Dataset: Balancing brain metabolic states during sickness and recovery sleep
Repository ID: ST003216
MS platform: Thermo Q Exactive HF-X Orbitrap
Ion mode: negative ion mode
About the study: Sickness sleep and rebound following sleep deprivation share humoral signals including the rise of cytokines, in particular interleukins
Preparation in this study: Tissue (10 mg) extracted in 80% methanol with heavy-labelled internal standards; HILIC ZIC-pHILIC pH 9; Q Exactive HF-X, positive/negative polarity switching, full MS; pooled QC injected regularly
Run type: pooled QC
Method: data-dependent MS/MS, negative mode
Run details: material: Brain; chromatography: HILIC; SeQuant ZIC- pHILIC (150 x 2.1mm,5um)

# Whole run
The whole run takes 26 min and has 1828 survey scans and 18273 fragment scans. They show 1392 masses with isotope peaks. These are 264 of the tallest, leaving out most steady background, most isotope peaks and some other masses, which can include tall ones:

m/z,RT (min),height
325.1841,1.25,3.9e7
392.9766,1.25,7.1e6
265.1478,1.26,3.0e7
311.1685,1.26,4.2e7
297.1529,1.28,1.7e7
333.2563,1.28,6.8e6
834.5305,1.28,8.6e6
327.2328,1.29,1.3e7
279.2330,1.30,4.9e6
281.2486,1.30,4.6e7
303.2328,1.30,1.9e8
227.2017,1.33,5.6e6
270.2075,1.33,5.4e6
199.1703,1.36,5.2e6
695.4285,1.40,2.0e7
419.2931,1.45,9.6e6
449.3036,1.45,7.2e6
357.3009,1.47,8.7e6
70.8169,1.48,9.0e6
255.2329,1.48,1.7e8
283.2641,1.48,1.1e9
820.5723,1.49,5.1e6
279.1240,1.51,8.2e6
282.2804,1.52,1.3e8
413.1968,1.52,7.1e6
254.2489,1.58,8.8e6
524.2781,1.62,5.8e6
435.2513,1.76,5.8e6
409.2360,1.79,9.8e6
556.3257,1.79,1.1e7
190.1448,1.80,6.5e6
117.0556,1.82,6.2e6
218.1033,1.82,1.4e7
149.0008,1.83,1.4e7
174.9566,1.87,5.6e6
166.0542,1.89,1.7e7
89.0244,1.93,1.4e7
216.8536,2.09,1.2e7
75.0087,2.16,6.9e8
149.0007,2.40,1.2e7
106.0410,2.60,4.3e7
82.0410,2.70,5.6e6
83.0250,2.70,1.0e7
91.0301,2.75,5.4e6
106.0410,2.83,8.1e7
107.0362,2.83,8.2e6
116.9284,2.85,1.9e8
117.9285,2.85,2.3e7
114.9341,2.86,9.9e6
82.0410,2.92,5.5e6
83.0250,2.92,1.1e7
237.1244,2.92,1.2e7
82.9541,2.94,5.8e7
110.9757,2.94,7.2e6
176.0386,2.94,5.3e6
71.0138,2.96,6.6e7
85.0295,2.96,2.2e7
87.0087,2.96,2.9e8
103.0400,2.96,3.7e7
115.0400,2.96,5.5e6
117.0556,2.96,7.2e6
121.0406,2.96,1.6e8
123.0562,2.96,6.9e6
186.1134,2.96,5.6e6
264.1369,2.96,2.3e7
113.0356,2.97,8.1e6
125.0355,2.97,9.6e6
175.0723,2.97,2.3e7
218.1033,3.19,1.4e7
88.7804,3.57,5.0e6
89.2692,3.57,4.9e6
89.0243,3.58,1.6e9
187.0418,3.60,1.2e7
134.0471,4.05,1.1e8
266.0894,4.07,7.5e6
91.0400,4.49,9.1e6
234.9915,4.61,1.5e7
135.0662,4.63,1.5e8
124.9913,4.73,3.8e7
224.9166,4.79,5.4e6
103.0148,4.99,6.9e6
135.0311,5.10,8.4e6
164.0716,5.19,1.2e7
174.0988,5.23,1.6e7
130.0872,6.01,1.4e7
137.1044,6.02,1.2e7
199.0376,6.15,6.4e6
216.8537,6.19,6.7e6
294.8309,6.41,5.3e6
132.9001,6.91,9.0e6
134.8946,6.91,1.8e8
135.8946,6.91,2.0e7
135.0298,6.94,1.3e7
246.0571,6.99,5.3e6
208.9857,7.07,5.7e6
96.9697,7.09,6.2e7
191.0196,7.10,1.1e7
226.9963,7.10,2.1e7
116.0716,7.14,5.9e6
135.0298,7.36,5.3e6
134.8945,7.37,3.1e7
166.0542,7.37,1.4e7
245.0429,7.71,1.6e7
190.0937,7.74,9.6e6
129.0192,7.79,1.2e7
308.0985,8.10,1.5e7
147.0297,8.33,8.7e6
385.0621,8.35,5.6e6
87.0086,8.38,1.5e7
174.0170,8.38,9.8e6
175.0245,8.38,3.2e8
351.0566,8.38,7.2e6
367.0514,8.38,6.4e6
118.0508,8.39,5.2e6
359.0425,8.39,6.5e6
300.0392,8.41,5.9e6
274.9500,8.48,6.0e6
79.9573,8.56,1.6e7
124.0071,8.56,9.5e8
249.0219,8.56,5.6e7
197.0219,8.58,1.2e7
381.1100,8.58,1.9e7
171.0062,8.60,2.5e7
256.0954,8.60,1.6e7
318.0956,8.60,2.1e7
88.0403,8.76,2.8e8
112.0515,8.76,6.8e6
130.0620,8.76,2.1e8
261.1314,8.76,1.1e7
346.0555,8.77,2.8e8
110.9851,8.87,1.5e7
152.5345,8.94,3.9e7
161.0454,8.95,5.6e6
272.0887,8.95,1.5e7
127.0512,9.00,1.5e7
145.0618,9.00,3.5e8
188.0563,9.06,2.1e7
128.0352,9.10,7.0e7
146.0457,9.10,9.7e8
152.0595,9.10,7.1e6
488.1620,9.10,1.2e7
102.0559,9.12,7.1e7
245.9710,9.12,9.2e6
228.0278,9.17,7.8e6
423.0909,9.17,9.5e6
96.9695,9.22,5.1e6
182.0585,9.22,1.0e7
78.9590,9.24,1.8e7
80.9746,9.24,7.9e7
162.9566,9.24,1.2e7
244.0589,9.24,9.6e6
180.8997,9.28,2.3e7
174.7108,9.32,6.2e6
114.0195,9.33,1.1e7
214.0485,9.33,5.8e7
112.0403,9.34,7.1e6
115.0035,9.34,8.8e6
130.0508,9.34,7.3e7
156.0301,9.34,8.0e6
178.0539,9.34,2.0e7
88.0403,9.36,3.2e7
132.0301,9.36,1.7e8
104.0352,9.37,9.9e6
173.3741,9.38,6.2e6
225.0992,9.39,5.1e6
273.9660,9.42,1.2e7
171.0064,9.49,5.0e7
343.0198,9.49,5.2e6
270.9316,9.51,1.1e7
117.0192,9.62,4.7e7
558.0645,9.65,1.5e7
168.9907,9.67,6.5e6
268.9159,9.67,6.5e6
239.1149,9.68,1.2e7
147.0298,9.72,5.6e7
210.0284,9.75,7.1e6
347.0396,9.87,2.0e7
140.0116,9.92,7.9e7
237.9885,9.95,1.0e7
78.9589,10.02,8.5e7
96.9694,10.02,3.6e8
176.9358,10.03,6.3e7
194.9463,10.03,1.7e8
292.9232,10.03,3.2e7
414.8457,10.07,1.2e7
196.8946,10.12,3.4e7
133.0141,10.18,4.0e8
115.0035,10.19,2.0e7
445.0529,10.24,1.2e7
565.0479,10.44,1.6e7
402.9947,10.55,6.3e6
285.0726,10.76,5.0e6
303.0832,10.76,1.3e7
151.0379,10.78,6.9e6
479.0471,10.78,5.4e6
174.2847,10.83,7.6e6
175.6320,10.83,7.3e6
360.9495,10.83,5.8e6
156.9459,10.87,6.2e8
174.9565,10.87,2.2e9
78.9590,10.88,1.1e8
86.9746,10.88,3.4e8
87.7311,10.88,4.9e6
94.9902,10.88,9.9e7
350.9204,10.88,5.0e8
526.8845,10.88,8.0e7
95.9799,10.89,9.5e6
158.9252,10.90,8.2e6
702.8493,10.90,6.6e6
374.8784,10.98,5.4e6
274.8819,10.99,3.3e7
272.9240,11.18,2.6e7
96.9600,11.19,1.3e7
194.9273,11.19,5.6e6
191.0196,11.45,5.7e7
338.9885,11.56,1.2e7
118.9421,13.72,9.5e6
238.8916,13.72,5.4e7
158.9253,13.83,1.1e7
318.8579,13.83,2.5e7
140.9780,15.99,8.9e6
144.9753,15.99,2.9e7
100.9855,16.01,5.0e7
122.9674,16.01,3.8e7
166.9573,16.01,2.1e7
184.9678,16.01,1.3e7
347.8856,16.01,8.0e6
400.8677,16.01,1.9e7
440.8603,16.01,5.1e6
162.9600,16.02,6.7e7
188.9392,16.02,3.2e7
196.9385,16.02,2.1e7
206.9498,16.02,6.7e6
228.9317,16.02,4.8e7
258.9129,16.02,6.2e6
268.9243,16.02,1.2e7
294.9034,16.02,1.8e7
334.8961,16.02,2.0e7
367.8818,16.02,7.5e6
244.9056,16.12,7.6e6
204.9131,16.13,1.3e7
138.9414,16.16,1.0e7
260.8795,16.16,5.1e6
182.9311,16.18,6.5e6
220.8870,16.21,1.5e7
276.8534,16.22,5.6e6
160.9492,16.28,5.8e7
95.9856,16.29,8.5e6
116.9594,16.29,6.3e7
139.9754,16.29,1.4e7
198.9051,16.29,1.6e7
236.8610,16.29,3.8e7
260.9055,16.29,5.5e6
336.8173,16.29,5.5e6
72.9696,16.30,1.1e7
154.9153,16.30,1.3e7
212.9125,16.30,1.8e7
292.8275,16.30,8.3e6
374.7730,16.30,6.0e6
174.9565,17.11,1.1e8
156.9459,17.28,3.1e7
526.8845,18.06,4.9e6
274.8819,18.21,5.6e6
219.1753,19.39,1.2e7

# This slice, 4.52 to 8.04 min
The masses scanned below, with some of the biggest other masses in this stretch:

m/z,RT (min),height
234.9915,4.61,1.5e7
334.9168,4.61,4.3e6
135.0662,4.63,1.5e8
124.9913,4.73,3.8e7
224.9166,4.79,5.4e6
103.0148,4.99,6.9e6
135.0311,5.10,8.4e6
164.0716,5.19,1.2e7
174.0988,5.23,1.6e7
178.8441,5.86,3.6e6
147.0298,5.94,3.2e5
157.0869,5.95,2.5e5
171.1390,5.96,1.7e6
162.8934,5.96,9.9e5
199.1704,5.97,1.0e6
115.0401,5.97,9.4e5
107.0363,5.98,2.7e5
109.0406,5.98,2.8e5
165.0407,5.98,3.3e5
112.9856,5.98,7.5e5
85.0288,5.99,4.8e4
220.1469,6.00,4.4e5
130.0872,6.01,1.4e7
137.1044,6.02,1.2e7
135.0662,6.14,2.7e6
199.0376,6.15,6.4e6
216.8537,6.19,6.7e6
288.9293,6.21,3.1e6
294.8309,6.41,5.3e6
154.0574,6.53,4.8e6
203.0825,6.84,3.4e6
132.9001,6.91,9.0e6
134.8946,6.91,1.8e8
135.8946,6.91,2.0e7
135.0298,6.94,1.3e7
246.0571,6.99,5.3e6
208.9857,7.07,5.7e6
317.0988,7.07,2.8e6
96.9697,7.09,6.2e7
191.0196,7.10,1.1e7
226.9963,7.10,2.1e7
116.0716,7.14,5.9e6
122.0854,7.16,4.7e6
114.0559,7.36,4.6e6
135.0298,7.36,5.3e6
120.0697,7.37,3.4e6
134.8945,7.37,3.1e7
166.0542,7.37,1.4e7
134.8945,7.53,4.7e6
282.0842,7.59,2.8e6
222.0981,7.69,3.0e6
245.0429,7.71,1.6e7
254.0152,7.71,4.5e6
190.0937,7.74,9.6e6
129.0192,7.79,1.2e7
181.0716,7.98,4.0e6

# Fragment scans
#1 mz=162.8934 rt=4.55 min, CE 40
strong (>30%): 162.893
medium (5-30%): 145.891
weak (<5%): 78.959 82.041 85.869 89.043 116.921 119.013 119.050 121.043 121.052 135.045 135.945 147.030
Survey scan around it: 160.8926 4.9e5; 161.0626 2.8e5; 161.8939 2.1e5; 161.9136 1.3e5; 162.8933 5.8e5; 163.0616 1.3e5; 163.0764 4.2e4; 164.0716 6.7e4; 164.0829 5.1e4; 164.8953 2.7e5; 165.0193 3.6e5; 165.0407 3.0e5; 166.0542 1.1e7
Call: No annotation.

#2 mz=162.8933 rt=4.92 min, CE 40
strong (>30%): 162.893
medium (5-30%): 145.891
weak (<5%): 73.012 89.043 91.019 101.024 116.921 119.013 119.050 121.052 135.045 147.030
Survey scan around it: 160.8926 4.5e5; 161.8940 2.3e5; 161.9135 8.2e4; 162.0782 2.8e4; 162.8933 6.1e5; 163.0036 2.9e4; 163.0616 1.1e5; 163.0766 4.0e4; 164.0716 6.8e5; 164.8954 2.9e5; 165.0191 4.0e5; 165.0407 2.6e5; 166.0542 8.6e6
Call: Unassigned.

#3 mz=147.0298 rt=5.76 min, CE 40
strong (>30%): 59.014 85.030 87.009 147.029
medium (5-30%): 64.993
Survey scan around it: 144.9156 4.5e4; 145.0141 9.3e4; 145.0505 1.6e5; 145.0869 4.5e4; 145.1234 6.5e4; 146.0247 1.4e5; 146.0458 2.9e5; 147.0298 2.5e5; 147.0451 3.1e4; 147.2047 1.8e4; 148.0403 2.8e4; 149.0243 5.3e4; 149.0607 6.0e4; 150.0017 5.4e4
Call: Composition C5H7O5-; not identified further.
Peaks: 59.014 = C2H3O2- (C3H4O3 lost); 85.030 = C4H5O2- (CH2O3 lost); 87.009 = C3H3O3- (C2H4O2 lost); 147.029 = C5H7O5- (precursor)

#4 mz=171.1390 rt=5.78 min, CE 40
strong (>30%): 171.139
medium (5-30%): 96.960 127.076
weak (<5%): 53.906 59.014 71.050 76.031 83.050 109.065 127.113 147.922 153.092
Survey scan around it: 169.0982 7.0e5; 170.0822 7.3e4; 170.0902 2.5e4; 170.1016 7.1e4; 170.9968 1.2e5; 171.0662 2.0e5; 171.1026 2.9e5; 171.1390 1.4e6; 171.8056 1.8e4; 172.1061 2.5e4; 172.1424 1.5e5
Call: C10H19O2-; most likely C10H20O2 as [M-H]-. No structure assigned.
Peaks: 59.014 = C2H3O2-; 71.050 = C4H7O-; 83.050 = C5H7O- (C5H12O lost); 109.065 = C7H9O-; 127.076 = C7H11O2- (C3H8 lost); 127.113 = C8H15O- (C2H4O lost); 171.139 = C10H19O2- (precursor)

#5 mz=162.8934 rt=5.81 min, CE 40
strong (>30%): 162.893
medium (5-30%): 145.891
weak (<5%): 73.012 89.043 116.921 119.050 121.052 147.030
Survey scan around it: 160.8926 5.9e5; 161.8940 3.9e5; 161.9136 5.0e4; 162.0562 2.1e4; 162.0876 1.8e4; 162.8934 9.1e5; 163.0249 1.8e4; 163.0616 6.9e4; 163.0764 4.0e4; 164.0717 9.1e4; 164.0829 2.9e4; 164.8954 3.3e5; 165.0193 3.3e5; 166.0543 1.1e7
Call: Unassigned.

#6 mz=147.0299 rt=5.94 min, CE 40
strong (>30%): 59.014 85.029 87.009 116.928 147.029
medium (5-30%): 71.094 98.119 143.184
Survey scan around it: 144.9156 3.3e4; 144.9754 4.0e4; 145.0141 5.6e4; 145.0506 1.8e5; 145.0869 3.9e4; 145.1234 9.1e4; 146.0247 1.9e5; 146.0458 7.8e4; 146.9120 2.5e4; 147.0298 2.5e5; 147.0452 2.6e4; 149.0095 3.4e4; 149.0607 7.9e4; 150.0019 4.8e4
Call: Composition C5H7O5-; not identified further.
Peaks: 59.014 = C2H3O2- (C3H4O3 lost); 85.029 = C4H5O2- (CH2O3 lost); 87.009 = C3H3O3- (C2H4O2 lost); 147.029 = C5H7O5- (precursor)

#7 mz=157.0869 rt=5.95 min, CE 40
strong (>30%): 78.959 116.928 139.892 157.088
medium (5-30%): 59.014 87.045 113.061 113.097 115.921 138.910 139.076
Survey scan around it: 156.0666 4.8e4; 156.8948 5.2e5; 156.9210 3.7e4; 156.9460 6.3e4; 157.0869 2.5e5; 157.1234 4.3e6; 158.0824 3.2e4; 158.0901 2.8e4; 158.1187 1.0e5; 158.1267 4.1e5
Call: C8H13O3-; most likely C8H14O3 as [M-H]-. No structure assigned. The spectrum may be mixed.

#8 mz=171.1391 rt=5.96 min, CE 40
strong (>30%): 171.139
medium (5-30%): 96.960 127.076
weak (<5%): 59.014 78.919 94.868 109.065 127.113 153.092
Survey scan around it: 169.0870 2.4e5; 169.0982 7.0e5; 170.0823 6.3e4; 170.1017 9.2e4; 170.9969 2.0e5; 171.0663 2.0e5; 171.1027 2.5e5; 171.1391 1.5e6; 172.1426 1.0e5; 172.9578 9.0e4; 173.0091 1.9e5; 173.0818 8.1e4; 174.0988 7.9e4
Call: C10H19O2-; most likely C10H20O2 as [M-H]-. No structure assigned.
Peaks: 59.014 = C2H3O2-; 109.065 = C7H9O-; 127.076 = C7H11O2- (C3H8 lost); 127.113 = C8H15O- (C2H4O lost); 171.139 = C10H19O2- (precursor)

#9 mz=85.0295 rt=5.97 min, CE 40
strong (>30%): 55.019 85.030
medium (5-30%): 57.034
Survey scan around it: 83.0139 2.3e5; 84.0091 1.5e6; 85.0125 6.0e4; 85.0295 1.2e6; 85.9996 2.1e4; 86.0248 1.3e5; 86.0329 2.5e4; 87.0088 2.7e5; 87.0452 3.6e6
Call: C4H5O2-; most likely C4H6O2 as [M-H]-. No structure assigned. This scan alone may not settle the call.
Ranked candidates for C4H6O2 [M-H]-: Cyclopropane carboxylic acid, O=C(O)C1CC1 30%; 3-methyl-2H-oxet-4-ol, CC1=C(O)OC1 5%; ethylglyoxal, CCC(=O)C=O 3%; none of these 62%
Peaks: 55.019 = C3H3O- (CH2O lost); 57.034 = C3H5O- (CO lost); 85.030 = C4H5O2- (precursor)

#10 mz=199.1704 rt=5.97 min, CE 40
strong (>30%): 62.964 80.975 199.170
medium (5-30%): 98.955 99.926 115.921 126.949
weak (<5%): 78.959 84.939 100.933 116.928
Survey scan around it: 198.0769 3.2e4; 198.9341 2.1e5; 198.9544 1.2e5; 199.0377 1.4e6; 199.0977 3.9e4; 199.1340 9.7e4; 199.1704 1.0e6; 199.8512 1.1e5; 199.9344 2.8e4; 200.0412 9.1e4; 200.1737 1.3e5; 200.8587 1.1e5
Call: C12H23O2-; most likely C12H24O2 as [M-H]-. No structure assigned. The spectrum may be mixed.

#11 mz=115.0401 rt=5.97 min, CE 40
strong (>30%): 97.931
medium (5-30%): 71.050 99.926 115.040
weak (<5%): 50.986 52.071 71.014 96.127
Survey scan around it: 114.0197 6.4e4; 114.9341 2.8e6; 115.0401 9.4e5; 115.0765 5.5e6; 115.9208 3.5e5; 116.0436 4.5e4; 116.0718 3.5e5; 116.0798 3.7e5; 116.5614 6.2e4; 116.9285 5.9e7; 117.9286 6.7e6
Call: C5H7O3-; most likely C5H8O3 as [M-H]-. No structure assigned. The spectrum may be mixed.

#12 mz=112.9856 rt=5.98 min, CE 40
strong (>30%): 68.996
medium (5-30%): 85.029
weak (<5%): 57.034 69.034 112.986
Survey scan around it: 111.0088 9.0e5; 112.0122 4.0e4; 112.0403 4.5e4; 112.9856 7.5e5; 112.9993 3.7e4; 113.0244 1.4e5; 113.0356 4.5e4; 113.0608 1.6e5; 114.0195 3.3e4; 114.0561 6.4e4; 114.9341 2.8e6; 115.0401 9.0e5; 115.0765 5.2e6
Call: Likely Trifluoroacetic acid, O=C(O)C(F)(F)F (C2HF3O2, [M-H]-). Likely class: Carboxylic acids and derivatives.
Ranked candidates for C2HF3O2 [M-H]-: Trifluoroacetic acid, O=C(O)C(F)(F)F 82%; none of these 18%
Peaks: 68.996 = CF3- (CO2 lost); 112.986 = C2F3O2- (precursor)

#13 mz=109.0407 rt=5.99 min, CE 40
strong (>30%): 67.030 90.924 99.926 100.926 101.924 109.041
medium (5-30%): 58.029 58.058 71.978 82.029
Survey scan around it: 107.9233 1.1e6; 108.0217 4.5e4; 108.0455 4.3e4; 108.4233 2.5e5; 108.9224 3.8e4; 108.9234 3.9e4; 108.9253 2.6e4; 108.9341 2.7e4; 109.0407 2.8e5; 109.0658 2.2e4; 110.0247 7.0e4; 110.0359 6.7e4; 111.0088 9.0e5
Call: Composition C5H5N2O-; not identified further. This ion alone may not settle the call.

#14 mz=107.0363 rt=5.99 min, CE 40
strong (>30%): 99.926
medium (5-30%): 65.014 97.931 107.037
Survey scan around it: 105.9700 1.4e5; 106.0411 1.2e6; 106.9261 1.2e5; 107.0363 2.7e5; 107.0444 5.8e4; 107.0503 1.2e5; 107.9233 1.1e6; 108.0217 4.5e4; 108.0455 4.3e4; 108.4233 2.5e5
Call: Ion formula probably C4H3N4-. The spectrum may be mixed.

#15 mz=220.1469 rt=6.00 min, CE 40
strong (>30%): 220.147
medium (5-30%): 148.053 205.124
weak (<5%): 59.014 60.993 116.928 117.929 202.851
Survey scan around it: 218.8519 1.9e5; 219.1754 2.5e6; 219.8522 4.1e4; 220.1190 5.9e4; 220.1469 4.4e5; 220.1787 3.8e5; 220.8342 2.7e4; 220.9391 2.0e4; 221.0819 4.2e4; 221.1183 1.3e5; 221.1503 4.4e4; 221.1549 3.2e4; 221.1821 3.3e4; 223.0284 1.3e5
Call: Ranked ion formulas (unconfirmed): C10H23NO2P-, score 0.09. The spectrum may be mixed.

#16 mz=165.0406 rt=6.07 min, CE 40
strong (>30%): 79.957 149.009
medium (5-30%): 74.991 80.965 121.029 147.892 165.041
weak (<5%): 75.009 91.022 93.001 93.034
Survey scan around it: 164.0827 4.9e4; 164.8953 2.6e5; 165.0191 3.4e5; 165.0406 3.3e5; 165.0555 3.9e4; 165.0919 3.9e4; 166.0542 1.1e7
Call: Ion formula probably C5H9O6-. This ion alone may not settle the call. The spectrum may be mixed.

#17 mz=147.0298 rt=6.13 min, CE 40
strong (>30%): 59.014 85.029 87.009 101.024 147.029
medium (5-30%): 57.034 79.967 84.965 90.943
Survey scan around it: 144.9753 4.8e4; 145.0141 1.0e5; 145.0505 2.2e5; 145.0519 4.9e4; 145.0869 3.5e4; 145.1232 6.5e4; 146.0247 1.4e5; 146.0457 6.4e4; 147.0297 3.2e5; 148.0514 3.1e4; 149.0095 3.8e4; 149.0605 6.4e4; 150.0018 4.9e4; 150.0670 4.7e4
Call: Composition C5H7O5-; not identified further.
Peaks: 57.034 = C3H5O- (C2H2O4 lost); 59.014 = C2H3O2- (C3H4O3 lost); 85.029 = C4H5O2- (CH2O3 lost); 87.009 = C3H3O3- (C2H4O2 lost); 101.024 = C4H5O3- (CH2O2 lost); 147.029 = C5H7O5- (precursor)

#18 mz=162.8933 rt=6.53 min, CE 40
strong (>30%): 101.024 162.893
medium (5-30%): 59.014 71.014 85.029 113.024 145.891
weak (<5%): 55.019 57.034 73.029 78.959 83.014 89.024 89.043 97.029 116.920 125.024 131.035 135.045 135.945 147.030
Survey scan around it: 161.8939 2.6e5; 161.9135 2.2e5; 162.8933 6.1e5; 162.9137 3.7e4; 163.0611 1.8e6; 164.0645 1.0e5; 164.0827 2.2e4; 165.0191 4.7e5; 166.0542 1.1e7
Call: Unknown. The spectrum may be mixed.

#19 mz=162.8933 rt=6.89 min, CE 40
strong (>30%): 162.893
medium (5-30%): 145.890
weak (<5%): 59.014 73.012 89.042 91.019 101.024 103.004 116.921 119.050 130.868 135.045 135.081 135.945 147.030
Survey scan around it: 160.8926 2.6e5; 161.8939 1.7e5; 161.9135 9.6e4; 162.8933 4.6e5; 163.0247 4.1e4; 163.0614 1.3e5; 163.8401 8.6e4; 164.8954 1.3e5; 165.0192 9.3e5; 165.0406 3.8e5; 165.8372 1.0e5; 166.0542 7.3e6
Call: No annotation.

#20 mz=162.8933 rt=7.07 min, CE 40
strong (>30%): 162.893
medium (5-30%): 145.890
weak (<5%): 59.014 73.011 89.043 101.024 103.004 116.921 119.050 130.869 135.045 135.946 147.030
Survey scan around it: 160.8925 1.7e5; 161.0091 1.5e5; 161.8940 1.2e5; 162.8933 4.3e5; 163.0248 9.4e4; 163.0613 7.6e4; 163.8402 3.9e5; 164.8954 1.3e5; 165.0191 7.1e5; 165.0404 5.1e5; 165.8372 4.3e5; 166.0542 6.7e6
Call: Unassigned.

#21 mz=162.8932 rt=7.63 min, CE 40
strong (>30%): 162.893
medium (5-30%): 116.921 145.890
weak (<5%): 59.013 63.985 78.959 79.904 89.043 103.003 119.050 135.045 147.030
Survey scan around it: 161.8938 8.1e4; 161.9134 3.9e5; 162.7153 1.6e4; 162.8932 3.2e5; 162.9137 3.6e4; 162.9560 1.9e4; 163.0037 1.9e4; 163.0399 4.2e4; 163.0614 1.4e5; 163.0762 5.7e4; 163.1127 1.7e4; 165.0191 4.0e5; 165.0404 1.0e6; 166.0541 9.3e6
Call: Not annotated. The spectrum may be mixed.

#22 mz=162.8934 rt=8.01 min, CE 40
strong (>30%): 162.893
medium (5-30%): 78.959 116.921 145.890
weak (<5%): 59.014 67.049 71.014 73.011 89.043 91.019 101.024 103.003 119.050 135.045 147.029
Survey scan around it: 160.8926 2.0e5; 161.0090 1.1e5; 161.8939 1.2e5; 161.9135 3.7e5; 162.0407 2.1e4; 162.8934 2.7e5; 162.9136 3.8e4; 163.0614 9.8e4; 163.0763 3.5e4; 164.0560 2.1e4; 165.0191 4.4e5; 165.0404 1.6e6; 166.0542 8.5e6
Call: Unassigned.

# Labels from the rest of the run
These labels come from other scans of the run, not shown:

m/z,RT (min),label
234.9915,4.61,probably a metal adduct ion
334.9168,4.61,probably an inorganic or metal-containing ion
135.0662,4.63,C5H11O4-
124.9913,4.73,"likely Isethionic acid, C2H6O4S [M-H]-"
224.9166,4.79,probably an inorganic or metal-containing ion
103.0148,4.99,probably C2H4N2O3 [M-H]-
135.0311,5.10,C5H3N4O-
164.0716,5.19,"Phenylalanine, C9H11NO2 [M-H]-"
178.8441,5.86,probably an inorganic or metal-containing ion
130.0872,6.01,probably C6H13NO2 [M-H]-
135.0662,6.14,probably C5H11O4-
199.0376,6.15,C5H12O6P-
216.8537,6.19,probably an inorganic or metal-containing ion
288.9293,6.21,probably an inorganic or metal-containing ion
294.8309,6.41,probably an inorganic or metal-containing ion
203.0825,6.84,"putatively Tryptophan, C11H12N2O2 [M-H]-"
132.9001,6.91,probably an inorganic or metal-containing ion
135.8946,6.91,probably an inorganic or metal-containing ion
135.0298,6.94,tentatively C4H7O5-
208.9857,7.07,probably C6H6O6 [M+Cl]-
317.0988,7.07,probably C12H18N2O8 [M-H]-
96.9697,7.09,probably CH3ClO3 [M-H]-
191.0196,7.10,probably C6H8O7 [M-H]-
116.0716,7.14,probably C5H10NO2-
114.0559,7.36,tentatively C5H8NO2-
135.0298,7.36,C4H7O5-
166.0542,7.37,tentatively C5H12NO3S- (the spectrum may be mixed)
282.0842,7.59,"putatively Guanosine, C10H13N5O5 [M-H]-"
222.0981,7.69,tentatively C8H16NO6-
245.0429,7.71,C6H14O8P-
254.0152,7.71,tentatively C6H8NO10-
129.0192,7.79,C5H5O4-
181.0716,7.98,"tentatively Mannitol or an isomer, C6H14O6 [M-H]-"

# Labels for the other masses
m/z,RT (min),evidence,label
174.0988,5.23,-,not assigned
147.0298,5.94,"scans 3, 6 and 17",C5H7O5-
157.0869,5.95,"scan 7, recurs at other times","probably C8H14O3 [M-H]- (the spectrum may be mixed) (perhaps background, or a peak's tail)"
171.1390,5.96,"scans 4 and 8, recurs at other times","probably C10H20O2 [M-H]- (perhaps background, or a peak's tail)"
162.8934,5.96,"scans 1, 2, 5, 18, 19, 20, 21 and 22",not assigned
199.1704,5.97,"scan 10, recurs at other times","probably C12H24O2 [M-H]- (the spectrum may be mixed) (perhaps background, or a peak's tail)"
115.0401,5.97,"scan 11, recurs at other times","probably C5H8O3 [M-H]- (the spectrum may be mixed) (perhaps background, or a peak's tail)"
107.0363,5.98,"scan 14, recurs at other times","tentatively C4H3N4- (the spectrum may be mixed) (perhaps background, or a peak's tail)"
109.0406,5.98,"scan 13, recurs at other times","probably C5H5N2O- (perhaps background, or a peak's tail)"
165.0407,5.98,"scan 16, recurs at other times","tentatively C5H9O6- (the spectrum may be mixed) (perhaps background, or a peak's tail)"
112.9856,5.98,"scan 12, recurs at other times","likely Trifluoroacetic acid, C2HF3O2 [M-H]-, usually a lab contaminant (perhaps background, or a peak's tail)"
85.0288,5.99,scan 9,probably C4H6O2 [M-H]-
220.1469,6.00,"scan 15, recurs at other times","not assigned (perhaps background, or a peak's tail)"
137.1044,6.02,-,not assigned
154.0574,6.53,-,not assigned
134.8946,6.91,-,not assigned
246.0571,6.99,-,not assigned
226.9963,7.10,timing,probably [M+Cl]- of the molecule that gives 191.0196 (C6H8O7)
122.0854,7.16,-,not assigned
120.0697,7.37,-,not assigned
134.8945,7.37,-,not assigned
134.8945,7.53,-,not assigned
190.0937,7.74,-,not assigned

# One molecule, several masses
- At 7.10 min, 2 masses probably come from one molecule, C6H8O7: 191.0196 [M-H]- and 226.9963 [M+Cl]-.